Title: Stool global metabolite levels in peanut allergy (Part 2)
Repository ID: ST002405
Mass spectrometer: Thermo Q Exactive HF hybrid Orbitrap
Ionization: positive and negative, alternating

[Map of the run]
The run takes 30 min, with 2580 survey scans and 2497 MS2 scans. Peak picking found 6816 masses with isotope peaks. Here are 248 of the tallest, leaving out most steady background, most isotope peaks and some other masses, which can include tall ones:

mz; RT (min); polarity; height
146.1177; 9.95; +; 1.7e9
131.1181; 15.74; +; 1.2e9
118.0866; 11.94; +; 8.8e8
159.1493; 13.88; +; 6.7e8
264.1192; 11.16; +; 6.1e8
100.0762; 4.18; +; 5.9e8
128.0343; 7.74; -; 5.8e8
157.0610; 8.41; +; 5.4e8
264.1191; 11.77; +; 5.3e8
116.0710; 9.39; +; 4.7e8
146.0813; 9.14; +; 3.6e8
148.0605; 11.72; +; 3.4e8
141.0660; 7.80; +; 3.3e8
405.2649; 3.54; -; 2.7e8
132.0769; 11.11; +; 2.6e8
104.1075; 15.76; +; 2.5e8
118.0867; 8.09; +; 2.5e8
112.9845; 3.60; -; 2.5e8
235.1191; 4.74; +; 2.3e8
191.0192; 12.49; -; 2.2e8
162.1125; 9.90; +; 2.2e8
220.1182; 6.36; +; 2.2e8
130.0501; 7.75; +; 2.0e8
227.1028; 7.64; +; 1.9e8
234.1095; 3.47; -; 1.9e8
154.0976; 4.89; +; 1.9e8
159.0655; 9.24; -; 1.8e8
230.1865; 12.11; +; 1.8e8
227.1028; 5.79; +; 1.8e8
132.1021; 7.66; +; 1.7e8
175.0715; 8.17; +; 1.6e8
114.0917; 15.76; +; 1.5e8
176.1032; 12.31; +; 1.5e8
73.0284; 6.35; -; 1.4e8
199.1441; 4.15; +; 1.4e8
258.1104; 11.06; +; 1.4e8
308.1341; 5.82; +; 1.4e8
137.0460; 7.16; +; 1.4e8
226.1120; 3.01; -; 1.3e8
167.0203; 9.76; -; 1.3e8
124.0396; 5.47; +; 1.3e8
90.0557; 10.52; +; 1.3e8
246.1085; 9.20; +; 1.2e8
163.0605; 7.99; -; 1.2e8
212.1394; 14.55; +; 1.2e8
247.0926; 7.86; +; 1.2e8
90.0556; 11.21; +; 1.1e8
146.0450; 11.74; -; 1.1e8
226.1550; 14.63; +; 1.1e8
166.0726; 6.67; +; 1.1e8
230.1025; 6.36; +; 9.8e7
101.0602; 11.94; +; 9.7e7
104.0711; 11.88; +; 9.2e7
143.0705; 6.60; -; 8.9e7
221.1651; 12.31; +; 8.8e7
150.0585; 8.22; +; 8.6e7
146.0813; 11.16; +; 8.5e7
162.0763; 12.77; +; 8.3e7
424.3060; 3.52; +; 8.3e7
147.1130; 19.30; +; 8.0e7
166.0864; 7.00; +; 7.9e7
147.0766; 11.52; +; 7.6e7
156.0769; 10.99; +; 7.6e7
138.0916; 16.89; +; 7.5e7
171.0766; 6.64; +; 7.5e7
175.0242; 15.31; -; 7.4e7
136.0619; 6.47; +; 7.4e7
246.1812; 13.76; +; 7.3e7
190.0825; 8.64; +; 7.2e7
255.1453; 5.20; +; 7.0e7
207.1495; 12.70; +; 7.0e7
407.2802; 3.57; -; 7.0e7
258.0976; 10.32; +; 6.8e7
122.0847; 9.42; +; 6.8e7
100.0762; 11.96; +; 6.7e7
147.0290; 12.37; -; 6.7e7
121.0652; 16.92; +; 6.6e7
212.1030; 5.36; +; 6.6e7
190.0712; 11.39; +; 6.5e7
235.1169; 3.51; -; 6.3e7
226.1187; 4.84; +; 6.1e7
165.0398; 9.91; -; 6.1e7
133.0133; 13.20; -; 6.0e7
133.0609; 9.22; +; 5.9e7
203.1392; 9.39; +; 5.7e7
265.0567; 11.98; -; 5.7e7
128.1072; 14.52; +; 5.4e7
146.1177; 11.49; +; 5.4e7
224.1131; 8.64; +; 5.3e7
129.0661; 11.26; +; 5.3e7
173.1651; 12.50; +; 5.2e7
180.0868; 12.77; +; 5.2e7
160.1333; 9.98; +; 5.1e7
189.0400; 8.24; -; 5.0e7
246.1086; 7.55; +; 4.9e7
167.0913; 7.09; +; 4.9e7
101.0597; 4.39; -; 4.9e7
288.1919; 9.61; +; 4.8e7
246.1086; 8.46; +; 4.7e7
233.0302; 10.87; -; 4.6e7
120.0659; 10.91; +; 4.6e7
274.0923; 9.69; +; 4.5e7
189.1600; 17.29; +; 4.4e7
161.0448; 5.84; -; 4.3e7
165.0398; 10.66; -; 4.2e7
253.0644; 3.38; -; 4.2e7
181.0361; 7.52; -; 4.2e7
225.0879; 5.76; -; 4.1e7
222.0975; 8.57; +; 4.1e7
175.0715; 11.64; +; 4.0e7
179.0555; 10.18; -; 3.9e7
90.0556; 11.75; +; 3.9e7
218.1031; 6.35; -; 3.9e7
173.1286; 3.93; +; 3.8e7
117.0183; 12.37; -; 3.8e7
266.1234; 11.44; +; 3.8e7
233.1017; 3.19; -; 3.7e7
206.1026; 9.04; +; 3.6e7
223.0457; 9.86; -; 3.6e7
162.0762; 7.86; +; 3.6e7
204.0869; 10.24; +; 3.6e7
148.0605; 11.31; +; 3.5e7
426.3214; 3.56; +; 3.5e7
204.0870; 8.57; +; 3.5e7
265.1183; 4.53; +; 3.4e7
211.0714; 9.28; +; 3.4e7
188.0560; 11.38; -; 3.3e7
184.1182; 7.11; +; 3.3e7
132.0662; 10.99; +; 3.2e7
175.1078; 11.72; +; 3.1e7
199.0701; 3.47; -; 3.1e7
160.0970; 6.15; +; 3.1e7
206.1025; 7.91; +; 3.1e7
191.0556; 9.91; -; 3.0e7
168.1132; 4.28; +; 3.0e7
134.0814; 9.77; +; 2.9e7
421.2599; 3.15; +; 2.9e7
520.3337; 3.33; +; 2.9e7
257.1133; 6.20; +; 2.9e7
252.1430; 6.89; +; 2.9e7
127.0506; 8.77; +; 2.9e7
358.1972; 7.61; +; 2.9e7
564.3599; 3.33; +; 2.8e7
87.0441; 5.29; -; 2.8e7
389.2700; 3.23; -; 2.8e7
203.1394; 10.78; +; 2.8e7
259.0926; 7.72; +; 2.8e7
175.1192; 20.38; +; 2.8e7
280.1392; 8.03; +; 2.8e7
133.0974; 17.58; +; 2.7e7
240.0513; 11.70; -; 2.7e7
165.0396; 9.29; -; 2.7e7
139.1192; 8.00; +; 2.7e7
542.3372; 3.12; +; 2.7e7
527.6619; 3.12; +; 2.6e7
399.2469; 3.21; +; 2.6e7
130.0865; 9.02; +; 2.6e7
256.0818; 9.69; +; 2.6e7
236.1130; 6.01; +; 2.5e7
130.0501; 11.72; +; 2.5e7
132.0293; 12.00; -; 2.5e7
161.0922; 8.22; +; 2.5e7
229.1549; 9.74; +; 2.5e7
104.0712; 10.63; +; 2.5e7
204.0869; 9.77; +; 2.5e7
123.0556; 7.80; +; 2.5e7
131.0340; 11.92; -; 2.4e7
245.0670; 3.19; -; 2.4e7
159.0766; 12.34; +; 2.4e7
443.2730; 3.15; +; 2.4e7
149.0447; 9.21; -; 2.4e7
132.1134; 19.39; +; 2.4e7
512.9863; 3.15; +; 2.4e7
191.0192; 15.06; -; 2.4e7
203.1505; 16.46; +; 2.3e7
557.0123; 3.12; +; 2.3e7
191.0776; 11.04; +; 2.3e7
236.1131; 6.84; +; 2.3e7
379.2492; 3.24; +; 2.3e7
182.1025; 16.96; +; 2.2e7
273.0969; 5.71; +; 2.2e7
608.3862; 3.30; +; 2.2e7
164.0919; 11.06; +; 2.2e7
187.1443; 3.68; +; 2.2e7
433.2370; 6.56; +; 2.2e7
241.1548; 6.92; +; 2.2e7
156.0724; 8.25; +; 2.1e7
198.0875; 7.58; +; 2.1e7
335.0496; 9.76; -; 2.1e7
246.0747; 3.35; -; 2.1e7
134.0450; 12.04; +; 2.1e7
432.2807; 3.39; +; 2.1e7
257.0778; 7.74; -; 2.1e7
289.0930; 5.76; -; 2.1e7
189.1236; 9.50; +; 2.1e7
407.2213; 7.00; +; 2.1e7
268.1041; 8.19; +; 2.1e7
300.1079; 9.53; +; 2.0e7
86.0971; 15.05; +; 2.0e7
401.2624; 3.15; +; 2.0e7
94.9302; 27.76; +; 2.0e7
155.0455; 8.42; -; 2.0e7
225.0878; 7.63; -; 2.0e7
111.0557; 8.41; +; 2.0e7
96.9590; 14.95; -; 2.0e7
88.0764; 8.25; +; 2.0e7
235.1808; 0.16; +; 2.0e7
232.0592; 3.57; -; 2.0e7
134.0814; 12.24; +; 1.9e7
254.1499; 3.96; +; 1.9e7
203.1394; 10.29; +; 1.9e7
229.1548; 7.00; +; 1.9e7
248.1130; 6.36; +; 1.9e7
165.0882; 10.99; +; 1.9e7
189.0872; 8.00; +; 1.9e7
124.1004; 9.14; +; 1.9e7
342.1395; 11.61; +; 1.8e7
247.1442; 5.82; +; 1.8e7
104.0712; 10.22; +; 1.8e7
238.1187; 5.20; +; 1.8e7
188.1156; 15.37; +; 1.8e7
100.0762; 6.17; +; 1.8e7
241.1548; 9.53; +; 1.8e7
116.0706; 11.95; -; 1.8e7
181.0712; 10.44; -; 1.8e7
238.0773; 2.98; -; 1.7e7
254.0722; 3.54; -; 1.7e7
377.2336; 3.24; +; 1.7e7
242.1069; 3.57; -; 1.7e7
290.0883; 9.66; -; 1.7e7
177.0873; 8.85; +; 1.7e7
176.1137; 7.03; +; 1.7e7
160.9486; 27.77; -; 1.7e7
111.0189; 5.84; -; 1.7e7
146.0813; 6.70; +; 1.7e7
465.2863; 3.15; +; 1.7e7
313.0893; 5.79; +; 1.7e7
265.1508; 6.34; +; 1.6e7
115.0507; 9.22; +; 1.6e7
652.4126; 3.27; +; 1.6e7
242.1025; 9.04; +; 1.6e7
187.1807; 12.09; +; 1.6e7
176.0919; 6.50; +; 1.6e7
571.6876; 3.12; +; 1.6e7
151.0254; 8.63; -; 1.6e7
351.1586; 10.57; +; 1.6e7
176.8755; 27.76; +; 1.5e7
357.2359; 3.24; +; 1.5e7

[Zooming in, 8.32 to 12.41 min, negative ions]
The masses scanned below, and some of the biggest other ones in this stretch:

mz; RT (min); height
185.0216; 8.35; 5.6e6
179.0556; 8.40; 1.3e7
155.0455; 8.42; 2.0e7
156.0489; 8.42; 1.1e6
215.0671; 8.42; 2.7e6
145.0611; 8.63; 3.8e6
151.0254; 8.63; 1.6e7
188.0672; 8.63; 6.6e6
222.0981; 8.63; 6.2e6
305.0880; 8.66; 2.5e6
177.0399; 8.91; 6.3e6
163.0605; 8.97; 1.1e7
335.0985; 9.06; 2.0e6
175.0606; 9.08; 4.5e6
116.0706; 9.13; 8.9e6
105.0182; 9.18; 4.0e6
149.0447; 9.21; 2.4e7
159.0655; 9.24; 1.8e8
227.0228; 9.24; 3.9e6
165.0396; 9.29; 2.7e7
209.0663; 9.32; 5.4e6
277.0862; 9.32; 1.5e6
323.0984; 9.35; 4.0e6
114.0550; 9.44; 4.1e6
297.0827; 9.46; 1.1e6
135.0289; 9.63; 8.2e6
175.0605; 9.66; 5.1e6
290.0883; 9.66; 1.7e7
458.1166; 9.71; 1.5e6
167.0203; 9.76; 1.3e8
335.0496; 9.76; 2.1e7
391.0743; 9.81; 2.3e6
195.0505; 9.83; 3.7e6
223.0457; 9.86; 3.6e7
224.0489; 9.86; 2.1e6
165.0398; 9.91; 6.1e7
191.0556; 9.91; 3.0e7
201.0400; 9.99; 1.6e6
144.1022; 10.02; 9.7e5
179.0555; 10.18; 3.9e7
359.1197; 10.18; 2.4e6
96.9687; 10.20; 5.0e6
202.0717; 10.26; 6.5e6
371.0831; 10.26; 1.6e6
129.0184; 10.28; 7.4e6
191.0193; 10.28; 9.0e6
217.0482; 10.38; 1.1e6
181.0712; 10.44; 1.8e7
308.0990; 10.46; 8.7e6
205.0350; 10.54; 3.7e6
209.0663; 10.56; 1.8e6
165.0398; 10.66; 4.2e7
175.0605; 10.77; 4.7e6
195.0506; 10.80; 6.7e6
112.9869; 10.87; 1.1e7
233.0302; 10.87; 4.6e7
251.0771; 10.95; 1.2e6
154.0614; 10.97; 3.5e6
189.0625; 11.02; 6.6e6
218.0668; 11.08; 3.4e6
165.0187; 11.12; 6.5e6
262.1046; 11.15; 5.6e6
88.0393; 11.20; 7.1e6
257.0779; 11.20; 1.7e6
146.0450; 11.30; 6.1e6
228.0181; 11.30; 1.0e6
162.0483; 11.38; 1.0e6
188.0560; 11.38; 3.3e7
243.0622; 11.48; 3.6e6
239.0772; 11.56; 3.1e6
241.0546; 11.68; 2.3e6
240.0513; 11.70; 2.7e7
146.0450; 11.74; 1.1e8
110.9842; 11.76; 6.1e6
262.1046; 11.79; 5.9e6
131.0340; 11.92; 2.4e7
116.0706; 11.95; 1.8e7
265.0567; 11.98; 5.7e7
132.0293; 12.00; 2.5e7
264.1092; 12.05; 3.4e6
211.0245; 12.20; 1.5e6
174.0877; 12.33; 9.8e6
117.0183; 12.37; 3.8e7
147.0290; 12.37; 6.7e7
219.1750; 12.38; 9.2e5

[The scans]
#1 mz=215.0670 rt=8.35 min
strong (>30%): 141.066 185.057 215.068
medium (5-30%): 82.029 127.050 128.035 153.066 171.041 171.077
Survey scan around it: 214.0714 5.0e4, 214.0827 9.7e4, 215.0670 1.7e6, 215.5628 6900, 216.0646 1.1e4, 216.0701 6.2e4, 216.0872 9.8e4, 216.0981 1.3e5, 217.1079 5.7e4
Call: Likely O=C1CCC(C(=O)NC(CO)C(=O)O)N1 or a close isomer (C8H12N2O5, [M-H]-). Estimated probability 0.71.
Fragment ions:
128.035 = C5H6NO3-
141.066 = C6H9N2O2-
153.066 = C7H9N2O2-
171.041 = C6H7N2O4-
171.077 = C7H11N2O3-
185.057 = C7H9N2O4-
215.068 = precursor

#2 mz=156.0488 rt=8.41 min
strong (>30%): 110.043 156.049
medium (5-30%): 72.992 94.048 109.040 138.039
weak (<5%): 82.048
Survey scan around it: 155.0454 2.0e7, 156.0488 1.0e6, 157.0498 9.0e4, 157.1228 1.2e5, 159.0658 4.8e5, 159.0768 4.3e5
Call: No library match. No formula scored well. Precursor loses H2O to 138.039, CH2O2 to 110.043.

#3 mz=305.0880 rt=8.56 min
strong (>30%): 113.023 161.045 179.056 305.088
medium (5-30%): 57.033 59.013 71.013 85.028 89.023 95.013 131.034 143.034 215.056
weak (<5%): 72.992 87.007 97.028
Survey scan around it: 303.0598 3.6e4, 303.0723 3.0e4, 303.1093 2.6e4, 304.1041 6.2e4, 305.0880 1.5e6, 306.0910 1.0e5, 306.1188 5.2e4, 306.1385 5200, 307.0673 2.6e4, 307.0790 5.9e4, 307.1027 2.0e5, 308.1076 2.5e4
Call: Composition C12H17O9-; not identified further.

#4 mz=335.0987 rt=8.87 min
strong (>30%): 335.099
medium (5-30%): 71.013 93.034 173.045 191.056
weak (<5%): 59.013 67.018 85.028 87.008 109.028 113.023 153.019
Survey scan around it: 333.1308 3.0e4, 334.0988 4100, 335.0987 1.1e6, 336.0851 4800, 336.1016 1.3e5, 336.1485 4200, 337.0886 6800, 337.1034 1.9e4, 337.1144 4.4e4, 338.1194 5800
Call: Likely formula C13H20O10 ([M-H]-, ion C13H19O10-). Estimated probability 0.84.
Fragment ions:
71.013 = C3H3O2-
153.019 = C7H5O4-
173.045 = C7H9O5-
191.056 = C7H11O6-
335.099 = precursor
Candidates for C13H20O10 [M-H]-, with the chance of each:
CC(O)(CC(=O)O)CC(=O)OC1CC(O)(C(=O)O)CC(O)C1O, p=0.10
CC(O)(CC(=O)O)CC(=O)OC1C(O)CC(O)(C(=O)O)CC1O, p=0.04
none of these, p=0.86

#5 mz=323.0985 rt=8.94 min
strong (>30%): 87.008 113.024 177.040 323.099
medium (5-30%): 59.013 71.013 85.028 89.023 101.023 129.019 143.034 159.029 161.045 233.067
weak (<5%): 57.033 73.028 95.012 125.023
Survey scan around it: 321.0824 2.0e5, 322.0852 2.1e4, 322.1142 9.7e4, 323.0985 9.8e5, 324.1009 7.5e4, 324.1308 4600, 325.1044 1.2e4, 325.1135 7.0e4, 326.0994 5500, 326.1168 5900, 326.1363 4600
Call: Composition C12H19O10-; not identified further. Estimated probability 0.99.
Fragment ions:
113.024 = C5H5O3-
129.019 = C5H5O4-
159.029 = C6H7O5-
161.045 = C6H9O5-
177.040 = C6H9O6-
233.067 = C9H13O7-
323.099 = precursor

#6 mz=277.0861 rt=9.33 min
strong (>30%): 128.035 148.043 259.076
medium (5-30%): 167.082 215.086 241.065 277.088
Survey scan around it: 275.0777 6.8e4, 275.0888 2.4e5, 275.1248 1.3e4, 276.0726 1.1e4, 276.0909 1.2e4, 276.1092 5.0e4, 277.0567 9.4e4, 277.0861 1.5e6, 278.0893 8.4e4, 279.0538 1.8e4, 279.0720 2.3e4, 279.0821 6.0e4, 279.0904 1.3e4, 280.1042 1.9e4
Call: Level 2: gamma-Glutamylmethionine | C10H18N2O5S | [M-H]- | CSCCC(N=C(O)CCC(N)C(=O)O)C(=O)O.
Fragment ions:
128.035 = C5H6NO3-
148.043 = C5H10NO2S-
167.082 = C8H11N2O2-
215.086 = C9H15N2O2S-
241.065 = C10H13N2O3S-
259.076 = C10H15N2O4S-
277.088 = precursor

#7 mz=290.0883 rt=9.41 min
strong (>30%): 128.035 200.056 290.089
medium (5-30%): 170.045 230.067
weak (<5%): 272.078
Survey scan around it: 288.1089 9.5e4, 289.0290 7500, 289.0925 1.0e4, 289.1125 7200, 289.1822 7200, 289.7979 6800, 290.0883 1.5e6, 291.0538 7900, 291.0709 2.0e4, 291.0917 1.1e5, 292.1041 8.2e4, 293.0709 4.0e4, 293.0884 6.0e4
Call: Likely formula C11H17NO8 ([M-H]-, ion C11H16NO8-). Estimated probability 0.99.
Fragment ions:
128.035 = C5H6NO3-
170.045 = C7H8NO4-
200.056 = C8H10NO5-
230.067 = C9H12NO6-
272.078 = C11H14NO7-
290.089 = precursor

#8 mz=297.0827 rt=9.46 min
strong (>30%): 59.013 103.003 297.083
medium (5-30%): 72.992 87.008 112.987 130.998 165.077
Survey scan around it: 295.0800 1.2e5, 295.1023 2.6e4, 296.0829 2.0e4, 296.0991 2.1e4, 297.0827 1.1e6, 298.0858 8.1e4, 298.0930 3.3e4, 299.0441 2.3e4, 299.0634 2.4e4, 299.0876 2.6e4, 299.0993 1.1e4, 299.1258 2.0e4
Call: Tentative composition C10H17O10-. Another ion of the same compound would help confirm this.

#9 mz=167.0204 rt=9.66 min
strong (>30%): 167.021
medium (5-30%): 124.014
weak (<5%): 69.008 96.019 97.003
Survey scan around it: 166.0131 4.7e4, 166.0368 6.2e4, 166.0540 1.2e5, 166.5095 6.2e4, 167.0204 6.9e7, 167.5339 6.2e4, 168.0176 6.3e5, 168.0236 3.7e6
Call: [M-H]- of Uric acid (C5H4N4O3); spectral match. O=c1[nH]c(=O)c2[nH]c(=O)[nH]c2[nH]1 No standard was run, so an isomer is possible.
Fragment ions:
124.014 = C4H2N3O2-
167.021 = precursor

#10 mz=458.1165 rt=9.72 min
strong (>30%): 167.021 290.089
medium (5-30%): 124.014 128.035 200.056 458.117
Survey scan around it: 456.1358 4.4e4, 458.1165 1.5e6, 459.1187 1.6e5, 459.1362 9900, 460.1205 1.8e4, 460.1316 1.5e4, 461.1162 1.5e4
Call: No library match. No formula scored well.

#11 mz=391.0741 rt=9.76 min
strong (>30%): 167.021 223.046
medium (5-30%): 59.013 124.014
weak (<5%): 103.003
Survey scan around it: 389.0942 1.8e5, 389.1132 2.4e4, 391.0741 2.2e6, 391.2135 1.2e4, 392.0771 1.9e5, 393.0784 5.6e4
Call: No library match. Formula candidates: C12H15N4O11-, score 0.41.

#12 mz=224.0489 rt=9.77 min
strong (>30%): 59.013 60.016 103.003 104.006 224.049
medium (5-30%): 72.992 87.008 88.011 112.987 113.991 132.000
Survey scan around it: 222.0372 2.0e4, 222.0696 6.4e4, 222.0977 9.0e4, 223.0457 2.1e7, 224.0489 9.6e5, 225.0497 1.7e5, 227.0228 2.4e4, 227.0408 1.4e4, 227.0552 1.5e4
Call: Tentative composition C7H11O8-. What was isolated is the M+1 isotope of that ion.

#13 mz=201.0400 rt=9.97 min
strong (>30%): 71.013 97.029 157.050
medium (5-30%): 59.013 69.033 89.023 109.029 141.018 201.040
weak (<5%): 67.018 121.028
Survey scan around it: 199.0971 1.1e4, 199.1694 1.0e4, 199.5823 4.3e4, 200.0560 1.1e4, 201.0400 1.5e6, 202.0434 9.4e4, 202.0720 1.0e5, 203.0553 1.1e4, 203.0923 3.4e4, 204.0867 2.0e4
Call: Tentative composition C8H9O6-.

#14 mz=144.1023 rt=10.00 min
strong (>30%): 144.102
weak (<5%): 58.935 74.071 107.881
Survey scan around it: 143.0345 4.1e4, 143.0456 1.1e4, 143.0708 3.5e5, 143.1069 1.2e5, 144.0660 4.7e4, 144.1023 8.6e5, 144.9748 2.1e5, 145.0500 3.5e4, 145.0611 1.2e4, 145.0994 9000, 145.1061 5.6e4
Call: Tentative composition C7H14NO2-.

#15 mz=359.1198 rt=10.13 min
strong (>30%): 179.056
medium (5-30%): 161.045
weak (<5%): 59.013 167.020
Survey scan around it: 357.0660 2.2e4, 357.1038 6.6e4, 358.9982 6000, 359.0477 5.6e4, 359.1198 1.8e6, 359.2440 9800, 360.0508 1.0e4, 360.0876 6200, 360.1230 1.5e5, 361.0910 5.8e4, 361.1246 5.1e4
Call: Composition C12H23O12-; not identified further. Estimated probability 0.99.
Fragment ions:
161.045 = C6H9O5-
167.020 = C4H7O7-
179.056 = C6H11O6-

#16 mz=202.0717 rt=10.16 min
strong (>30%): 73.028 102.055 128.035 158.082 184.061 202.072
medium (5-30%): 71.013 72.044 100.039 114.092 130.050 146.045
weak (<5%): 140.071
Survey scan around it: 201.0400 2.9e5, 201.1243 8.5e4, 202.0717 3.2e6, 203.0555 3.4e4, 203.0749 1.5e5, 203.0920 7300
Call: Composition C8H12NO5-; not identified further. Estimated probability 1.00.
Fragment ions:
114.092 = C6H12NO-
128.035 = C5H6NO3-
130.050 = C5H8NO3-
146.045 = C5H8NO4-
158.082 = C7H12NO3-
184.061 = C8H10NO4-
202.072 = precursor

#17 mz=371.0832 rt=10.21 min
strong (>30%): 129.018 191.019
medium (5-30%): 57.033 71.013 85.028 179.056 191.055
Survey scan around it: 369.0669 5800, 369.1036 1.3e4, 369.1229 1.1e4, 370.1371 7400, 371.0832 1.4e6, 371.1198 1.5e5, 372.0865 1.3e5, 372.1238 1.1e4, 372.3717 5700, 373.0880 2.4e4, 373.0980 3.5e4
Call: Composition C12H19O13-; not identified further. Estimated probability 0.92.
Fragment ions:
129.018 = C5H5O4-
179.056 = C6H11O6-
191.019 = C6H7O7-
191.055 = C7H11O6-

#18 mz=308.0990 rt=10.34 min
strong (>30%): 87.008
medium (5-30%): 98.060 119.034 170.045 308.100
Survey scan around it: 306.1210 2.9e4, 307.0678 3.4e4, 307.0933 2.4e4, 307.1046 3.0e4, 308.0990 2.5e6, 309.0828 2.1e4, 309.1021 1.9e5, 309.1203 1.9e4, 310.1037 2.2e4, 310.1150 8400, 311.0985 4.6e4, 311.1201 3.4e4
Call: Level 2: N-acetylneuraminate | C11H19NO9 | [M-H]- | CC(=O)NC1C(O)CC(O)(C(=O)O)OC1C(O)C(O)CO Ambiguous: Aceneuramic acid (CC(=O)NC(C(O)CC(=O)C(=O)O)C(O)C(O)C(O)CO) fits too.
Fragment ions:
119.034 = C4H7O4-
170.045 = C7H8NO4-
308.100 = precursor

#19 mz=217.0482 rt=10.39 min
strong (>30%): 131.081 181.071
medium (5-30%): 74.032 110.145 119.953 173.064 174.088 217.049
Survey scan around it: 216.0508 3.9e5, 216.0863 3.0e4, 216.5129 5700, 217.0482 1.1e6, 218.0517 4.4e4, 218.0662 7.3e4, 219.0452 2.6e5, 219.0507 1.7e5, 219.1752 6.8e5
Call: [M+Cl]- of C6H14O6; a weak lead is Mannitol, OCC(O)C(O)C(O)C(O)CO or something close to it. This scan alone may not settle the call. Estimated probability 0.51.
Fragment ions:
181.071 = C6H13O6-
217.049 = precursor

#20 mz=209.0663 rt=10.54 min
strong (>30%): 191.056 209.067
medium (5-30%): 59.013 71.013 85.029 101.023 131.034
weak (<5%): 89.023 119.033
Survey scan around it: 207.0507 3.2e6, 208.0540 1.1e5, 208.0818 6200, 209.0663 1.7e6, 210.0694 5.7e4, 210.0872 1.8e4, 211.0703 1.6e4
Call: Likely formula C7H14O7 ([M-H]-, ion C7H13O7-). Estimated probability 0.96.
Fragment ions:
71.013 = C3H3O2-
131.034 = C5H7O4-
191.056 = C7H11O6-
209.067 = precursor
Candidates for C7H14O7 [M-H]-, with the chance of each:
2,4,5,6,7-pentahydroxyheptanoic acid, O=C(O)C(O)CC(O)C(O)C(O)CO, p=0.31
3,4,5,6,7-pentahydroxyheptanoic acid, O=C(O)CC(O)C(O)C(O)C(O)CO, p=0.10
2,3,5,6,7-pentahydroxyheptanoic acid, O=C(O)C(O)C(O)CC(O)C(O)CO, p=0.04
2,3,4,5,6-pentahydroxy-4-methylhexanoic acid, CC(O)(C(O)CO)C(O)C(O)C(=O)O, p=0.03
none of these, p=0.52

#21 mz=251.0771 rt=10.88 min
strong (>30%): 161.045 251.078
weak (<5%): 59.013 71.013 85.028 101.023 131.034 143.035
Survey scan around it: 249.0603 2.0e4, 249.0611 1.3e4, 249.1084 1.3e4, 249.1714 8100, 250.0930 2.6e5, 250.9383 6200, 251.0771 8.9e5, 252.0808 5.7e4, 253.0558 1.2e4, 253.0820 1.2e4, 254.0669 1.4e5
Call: Composition C9H15O8-; not identified further. Estimated probability 0.91.
Fragment ions:
131.034 = C5H7O4-
143.035 = C6H7O4-
161.045 = C6H9O5-
251.078 = precursor

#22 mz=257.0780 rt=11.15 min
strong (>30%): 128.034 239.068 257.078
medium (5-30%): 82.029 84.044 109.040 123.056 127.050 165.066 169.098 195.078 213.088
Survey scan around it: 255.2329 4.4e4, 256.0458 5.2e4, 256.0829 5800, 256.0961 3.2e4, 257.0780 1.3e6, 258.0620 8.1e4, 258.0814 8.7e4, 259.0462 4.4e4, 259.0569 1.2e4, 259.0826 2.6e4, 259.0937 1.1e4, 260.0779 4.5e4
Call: Composition C10H13N2O6-; not identified further. Estimated probability 1.00.
Fragment ions:
123.056 = C6H7N2O-
128.034 = C5H6NO3-
165.066 = C8H9N2O2-
169.098 = C8H13N2O2-
195.078 = C9H11N2O3-
213.088 = C9H13N2O4-
239.068 = C10H11N2O5-
257.078 = precursor

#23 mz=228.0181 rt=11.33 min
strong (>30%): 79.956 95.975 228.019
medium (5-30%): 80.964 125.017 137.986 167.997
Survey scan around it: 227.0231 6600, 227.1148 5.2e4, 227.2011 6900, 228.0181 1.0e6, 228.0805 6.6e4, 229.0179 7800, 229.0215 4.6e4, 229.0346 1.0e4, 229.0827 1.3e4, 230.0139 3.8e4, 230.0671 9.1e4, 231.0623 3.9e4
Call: Likely inorganic or metal-containing ion. Estimated probability 0.65.

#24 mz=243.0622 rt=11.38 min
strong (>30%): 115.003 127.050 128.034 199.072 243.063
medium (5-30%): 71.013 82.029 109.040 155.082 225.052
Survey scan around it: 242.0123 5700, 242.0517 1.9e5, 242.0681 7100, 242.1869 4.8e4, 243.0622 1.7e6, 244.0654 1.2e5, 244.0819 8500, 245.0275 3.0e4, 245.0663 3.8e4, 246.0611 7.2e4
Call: Composition C9H11N2O6-; not identified further. Estimated probability 0.99.
Fragment ions:
82.029 = C4H4NO-
127.050 = C5H7N2O2-
128.034 = C5H6NO3-
155.082 = C7H11N2O2-
199.072 = C8H11N2O4-
225.052 = C9H9N2O5-
243.063 = precursor

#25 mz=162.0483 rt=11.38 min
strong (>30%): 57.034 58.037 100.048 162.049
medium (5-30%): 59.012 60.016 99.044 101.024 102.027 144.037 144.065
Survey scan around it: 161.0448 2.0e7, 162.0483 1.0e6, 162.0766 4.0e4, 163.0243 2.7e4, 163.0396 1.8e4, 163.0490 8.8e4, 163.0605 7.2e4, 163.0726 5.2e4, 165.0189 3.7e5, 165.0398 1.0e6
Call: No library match. No formula scored well. Precursor loses H2O to 144.037, C2H4O2 to 102.027.

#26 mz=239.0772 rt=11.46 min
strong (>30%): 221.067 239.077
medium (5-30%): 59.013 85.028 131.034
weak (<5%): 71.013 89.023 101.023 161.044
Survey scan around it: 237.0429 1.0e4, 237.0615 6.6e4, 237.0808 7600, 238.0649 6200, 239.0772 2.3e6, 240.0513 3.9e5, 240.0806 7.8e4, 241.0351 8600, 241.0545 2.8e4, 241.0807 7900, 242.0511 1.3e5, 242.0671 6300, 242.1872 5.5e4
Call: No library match. No formula scored well. Precursor loses H2O to 221.067, C6H12O6 to 59.013.

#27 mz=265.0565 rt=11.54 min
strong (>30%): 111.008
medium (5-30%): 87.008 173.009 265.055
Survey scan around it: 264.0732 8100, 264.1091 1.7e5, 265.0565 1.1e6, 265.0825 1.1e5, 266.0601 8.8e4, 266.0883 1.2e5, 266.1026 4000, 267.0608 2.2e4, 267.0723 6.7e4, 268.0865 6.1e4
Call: Likely formula C9H14O9 ([M-H]-, ion C9H13O9-). Estimated probability 0.99.
Fragment ions:
111.008 = C5H3O3-
173.009 = C6H5O6-
265.055 = precursor
Candidates for C9H14O9 [M-H]-, with the chance of each:
O=C(O)CC(O)(CC(=O)OC(CO)CO)C(=O)O, p=0.10
Monoglyceride, O=C(O)CC(O)(CC(=O)OCC(O)CO)C(=O)O, p=0.06
none of these, p=0.84

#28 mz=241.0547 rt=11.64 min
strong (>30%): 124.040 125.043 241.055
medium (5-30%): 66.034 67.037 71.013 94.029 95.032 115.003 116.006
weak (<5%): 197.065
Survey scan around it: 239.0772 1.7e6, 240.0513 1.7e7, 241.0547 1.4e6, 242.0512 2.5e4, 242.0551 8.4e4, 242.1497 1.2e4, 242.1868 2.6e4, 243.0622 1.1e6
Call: Composition C10H10NO6-; not identified further. What was isolated is the M+1 isotope of that ion.

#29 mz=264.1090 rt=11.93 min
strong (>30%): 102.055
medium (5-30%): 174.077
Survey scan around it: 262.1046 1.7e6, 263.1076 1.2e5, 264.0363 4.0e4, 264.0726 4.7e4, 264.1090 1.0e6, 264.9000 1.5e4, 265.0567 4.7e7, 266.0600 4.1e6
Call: Tentative composition C10H18NO7-.

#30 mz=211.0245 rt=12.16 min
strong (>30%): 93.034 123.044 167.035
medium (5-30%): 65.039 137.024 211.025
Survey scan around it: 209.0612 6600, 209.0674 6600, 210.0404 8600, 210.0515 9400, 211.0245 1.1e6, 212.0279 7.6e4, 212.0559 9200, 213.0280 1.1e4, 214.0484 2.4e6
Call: Likely formula C9H8O6 ([M-H]-, ion C9H7O6-). Estimated probability 0.81.
Fragment ions:
123.044 = C7H7O2-
137.024 = C7H5O3-
167.035 = C8H7O4-
211.025 = precursor

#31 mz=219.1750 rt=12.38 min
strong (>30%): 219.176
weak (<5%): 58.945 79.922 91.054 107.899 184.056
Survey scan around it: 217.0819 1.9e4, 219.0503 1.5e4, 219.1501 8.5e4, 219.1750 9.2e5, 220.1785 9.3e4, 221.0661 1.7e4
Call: Tentative composition C15H23O-.

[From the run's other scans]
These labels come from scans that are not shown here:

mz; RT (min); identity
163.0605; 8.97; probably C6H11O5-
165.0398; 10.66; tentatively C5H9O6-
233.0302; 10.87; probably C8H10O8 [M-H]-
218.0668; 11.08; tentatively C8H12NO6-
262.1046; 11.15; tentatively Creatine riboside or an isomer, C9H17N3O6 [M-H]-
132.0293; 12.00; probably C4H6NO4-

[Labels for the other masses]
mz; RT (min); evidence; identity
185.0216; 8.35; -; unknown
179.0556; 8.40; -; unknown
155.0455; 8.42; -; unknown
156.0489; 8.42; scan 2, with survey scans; probably an isotope peak of 155.0455
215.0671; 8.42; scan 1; likely O=C1CCC(C(=O)NC(CO)C(=O)O)N1 or an isomer, C8H12N2O5 [M-H]-
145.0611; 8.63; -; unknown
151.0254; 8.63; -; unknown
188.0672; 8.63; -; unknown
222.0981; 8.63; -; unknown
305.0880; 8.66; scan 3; probably C12H17O9-
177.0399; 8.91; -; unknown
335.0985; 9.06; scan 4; probably C13H20O10 [M-H]-
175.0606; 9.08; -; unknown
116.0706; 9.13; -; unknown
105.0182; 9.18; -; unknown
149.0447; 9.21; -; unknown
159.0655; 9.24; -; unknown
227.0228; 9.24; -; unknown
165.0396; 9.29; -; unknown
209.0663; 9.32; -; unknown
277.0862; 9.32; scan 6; putatively gamma-Glutamylmethionine, C10H18N2O5S [M-H]-
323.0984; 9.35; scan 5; C12H19O10-
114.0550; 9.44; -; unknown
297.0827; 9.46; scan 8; tentatively C10H17O10-
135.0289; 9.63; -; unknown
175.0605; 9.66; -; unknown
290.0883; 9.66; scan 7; probably C11H17NO8 [M-H]-
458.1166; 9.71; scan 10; unknown
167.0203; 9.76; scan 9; putatively Uric acid, C5H4N4O3 [M-H]-
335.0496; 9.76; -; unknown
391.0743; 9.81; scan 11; unknown
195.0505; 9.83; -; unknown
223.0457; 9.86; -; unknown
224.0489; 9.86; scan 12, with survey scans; probably an isotope peak of 223.0457
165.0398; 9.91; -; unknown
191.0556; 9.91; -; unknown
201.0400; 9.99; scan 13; tentatively C8H9O6-
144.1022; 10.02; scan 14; tentatively C7H14NO2-
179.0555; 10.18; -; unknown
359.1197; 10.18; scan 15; C12H23O12-
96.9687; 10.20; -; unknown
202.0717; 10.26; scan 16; C8H12NO5-
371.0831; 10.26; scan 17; C12H19O13-
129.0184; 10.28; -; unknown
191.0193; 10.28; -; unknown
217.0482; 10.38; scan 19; tentatively Mannitol or an isomer, C6H14O6 [M+Cl]-
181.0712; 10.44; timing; probably [M-H]- of the molecule that gives 217.0482 (tentatively Mannitol or an isomer)
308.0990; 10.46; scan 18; putatively N-acetylneuraminate or an isomer, C11H19NO9 [M-H]-
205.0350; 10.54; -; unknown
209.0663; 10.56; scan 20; probably C7H14O7 [M-H]-
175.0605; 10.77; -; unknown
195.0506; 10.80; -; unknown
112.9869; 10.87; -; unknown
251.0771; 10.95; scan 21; C9H15O8-
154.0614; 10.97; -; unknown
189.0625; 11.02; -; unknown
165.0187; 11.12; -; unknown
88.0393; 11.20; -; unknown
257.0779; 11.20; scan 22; C10H13N2O6-
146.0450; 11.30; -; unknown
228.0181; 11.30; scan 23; probably an inorganic or metal-containing ion
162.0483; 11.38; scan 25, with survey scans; probably an isotope peak of 161.0448
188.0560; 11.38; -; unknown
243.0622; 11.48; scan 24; C9H11N2O6-
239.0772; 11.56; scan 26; unknown
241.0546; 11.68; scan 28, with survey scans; probably an isotope peak of 240.0513
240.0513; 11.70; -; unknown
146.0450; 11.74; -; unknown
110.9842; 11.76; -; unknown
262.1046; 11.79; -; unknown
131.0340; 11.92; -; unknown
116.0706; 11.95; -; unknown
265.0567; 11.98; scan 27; probably C9H14O9 [M-H]-
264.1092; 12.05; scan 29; tentatively C10H18NO7-
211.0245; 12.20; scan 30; probably C9H8O6 [M-H]-
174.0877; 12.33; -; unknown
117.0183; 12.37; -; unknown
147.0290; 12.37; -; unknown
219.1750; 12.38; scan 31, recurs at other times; tentatively C15H23O- (perhaps background, or a peak's tail)

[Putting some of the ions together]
- At 10.38 min, 2 masses probably come from one molecule, tentatively Mannitol or an isomer (C6H14O6): 217.0482 [M+Cl]- and 181.0712 [M-H]-.